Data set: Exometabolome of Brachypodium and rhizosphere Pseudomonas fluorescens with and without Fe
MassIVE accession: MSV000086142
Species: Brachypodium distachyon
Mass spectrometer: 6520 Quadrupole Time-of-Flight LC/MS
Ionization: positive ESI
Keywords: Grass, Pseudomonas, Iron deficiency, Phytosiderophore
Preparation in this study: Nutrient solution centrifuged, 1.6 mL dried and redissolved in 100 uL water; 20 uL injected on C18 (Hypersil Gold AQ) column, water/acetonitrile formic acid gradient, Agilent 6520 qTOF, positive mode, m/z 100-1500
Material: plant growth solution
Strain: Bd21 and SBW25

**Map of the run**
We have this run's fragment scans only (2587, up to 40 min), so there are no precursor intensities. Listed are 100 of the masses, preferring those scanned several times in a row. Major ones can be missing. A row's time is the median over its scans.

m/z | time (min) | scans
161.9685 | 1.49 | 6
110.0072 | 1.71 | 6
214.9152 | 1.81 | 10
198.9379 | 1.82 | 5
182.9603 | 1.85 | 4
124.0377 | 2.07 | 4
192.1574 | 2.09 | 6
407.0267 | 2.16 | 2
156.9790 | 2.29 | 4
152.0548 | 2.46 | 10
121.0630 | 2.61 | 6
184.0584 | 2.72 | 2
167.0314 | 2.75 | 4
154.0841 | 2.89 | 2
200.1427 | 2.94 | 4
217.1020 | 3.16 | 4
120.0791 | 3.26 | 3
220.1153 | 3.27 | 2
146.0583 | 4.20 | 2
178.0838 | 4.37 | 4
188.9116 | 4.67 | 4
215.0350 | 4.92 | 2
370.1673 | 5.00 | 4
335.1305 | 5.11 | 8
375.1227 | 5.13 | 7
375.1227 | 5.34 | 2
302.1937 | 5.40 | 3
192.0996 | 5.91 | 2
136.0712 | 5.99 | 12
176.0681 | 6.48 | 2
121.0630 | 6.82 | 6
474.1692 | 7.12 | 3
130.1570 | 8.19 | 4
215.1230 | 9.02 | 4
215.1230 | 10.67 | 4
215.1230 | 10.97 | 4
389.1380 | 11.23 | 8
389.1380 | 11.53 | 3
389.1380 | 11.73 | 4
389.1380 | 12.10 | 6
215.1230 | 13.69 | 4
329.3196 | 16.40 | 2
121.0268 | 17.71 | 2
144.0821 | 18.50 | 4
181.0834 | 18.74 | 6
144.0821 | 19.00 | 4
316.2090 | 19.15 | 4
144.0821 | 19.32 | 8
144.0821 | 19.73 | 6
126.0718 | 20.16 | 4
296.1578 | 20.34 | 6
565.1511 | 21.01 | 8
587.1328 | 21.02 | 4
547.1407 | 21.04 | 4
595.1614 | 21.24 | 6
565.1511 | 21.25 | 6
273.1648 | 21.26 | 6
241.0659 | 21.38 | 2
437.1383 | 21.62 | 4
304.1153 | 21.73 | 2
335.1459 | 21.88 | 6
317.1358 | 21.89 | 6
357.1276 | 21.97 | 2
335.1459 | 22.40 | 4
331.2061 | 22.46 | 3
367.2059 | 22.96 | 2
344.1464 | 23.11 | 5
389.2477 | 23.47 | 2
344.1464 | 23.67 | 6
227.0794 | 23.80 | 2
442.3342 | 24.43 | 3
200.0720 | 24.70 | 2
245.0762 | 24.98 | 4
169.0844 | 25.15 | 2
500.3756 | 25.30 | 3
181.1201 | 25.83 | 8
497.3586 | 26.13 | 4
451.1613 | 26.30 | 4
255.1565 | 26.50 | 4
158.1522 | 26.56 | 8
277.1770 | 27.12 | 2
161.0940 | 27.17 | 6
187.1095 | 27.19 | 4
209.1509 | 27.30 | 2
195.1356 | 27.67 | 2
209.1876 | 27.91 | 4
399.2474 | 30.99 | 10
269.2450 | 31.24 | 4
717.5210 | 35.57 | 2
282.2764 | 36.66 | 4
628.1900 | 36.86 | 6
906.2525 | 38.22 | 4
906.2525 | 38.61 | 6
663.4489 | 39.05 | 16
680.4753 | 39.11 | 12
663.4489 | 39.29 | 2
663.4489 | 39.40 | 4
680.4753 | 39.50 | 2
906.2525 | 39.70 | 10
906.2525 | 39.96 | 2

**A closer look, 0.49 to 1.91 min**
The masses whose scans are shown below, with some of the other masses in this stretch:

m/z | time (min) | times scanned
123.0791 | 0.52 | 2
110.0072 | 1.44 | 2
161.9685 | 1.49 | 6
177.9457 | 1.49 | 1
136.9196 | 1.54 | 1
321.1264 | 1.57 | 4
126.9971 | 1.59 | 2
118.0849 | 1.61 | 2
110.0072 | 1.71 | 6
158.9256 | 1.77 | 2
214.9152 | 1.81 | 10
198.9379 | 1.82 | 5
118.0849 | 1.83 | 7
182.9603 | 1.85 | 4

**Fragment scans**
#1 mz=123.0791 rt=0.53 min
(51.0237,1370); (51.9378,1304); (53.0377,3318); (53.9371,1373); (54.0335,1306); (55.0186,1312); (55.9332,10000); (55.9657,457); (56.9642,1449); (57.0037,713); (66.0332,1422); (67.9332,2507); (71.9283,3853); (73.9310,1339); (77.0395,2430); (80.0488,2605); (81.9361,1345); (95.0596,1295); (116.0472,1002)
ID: Ion formula probably C8H11O+. Much of the strong signal is not assigned to this ion.

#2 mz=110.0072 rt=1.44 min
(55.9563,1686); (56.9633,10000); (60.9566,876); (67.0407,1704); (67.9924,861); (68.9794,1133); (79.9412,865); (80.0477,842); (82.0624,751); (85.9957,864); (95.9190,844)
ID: Reads as inorganic or metal-containing ion.

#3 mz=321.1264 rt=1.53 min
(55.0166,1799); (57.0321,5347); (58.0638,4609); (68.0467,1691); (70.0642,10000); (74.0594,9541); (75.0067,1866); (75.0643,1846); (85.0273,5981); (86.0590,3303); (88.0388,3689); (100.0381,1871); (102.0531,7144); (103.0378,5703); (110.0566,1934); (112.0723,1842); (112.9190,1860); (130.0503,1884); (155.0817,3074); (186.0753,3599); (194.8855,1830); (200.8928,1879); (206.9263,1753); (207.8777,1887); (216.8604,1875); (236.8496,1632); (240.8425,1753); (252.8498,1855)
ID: [M+H]+ of C12H20N2O8, probably Mugineic acid, O=C(O)C(O)CCNC(C(=O)O)C(O)CN1CCC1C(=O)O.
Fragment ions:
55.0166 C3H3O+
57.0321 C3H5O+
58.0638 C3H8N+
70.0642 C4H8N+
74.0594 C3H8NO+
75.0067 C2H3O3+
85.0273 C4H5O2+
86.0590 C4H8NO+
88.0388 C3H6NO2+
100.0381 C4H6NO2+ (piece *N1CCC1C(=O)O)
102.0531 C4H8NO2+ (piece *N1CCC1C(=O)O)
103.0378 C4H7O3+ (piece *CCC(O)C(=O)O)
186.0753 C8H12NO4+
Chance of each structure for C12H20N2O8 [M+H]+:
Mugineic acid, O=C(O)C(O)CCNC(C(=O)O)C(O)CN1CCC1C(=O)O, p=0.71
something else, p=0.29

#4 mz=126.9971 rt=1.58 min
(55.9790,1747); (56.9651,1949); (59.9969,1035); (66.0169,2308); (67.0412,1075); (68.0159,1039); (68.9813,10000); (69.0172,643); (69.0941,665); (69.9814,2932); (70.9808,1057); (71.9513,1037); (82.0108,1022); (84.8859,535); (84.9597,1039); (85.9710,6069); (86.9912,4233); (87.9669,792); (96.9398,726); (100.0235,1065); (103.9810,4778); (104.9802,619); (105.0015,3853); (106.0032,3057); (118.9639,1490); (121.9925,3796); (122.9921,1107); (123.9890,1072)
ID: Reads as inorganic or metal-containing ion.

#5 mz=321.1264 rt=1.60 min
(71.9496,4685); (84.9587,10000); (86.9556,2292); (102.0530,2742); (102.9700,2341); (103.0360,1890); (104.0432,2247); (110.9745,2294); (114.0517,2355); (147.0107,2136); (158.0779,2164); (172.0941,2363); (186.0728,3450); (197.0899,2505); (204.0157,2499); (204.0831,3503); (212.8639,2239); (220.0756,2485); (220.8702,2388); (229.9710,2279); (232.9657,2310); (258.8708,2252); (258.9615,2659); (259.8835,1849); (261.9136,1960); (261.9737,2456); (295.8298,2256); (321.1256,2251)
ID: Ion formula probably C12H21N2O8+. Much of the strong signal is not assigned to this ion.

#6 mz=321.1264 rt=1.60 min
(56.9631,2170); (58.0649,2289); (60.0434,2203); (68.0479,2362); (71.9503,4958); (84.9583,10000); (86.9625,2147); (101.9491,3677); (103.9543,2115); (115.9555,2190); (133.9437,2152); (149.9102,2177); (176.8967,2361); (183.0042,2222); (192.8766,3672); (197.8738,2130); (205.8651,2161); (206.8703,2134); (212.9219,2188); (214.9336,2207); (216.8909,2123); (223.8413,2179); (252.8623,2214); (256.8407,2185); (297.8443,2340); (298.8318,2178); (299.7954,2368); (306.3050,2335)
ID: Ion formula C12H21N2O8+; adduct and structure open. This scan alone may not settle the call. Much of the strong signal is not assigned to this ion.

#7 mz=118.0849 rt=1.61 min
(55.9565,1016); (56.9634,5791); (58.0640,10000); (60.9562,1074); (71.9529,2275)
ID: Ion formula probably C5H12NO2+. Much of the strong signal is not assigned to this ion.

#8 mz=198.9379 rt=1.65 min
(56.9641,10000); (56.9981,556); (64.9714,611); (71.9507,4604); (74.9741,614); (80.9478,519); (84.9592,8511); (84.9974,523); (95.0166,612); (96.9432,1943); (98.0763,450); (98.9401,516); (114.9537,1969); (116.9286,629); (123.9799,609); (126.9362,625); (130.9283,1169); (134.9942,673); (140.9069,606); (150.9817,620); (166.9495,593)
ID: Reads as inorganic or metal-containing ion.

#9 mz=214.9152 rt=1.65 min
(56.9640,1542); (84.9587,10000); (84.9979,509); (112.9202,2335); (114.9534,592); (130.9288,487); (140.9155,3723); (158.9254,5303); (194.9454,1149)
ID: Reads as inorganic or metal-containing ion.

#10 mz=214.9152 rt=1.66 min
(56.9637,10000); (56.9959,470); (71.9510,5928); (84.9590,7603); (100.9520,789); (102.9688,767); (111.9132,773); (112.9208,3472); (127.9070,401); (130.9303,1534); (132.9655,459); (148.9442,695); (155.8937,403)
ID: Reads as inorganic or metal-containing ion.

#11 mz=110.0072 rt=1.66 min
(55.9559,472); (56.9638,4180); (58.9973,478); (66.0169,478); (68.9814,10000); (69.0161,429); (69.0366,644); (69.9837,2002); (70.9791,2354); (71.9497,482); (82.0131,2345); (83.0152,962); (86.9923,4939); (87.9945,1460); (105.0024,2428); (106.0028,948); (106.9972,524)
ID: Probably not a sample metabolite as such: magnesium adduct ion, MgC3H4NO2+. This scan alone may not settle the call.

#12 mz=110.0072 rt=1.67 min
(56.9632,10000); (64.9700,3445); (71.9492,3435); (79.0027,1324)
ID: Reads as inorganic or metal-containing ion.

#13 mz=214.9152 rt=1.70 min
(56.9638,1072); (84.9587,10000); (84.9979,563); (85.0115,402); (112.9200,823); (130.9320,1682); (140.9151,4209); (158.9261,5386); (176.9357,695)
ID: Reads as inorganic or metal-containing ion.

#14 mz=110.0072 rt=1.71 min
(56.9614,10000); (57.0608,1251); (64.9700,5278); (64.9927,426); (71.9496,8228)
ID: Reads as inorganic or metal-containing ion.

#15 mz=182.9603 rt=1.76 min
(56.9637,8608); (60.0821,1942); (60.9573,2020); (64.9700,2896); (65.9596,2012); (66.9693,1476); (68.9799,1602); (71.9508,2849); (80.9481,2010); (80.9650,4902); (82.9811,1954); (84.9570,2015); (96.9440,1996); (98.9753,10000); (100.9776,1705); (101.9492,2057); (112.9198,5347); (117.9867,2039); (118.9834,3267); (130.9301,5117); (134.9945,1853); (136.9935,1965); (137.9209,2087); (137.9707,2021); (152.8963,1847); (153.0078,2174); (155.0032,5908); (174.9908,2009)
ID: Reads as inorganic or metal-containing ion. This scan alone may not settle the call.

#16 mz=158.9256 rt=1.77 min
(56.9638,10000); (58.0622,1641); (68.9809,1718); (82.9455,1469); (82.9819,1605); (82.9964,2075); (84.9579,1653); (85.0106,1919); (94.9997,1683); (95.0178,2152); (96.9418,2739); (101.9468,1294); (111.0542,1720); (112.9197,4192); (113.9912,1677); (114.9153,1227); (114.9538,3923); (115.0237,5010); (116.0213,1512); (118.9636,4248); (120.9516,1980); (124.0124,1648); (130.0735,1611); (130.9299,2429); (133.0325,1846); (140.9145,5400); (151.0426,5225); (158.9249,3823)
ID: Precursor loses H2O to 140.9145, CO to 130.9299, CH2O2 to 112.9197.

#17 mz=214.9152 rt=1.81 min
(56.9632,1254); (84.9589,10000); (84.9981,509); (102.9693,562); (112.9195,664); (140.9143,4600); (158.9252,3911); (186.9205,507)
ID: Reads as inorganic or metal-containing ion.

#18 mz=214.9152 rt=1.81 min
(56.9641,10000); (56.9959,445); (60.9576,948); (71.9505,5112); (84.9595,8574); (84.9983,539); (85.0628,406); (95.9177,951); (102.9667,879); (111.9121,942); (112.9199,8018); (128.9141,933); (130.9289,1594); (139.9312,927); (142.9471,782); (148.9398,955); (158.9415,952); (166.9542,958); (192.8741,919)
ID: Reads as inorganic or metal-containing ion.

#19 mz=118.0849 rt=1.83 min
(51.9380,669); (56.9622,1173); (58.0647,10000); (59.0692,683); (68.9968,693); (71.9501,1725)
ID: Ion formula C5H12NO2+; adduct and structure open.
Fragment ions:
58.0647 C3H8N+ (loss of C2H4O2)

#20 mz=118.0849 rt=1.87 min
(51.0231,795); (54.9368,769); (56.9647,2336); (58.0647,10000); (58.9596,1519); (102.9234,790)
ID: Ion formula C5H12NO2+; adduct and structure open.
Fragment ions:
51.0231 C4H3+
58.0647 C3H8N+ (loss of C2H4O2)

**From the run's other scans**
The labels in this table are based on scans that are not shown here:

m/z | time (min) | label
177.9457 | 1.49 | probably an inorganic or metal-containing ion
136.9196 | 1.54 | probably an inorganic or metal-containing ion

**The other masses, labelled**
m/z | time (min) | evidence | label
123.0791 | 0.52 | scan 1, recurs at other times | tentatively C8H11O+ (the spectrum may be mixed) (perhaps background, or a peak's tail)
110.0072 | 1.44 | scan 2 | probably an inorganic or metal-containing ion
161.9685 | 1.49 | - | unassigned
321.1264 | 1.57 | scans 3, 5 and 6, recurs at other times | likely Mugineic acid, C12H20N2O8 [M+H]+ (perhaps background, or a peak's tail)
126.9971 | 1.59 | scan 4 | probably an inorganic or metal-containing ion
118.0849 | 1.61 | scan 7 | tentatively C5H12NO2+ (the spectrum may be mixed)
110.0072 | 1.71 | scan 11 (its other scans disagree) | probably a magnesium adduct ion
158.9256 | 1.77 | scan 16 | unassigned
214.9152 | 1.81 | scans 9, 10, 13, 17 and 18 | probably an inorganic or metal-containing ion
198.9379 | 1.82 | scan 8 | probably an inorganic or metal-containing ion
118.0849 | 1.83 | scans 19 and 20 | C5H12NO2+
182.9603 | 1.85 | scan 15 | probably an inorganic or metal-containing ion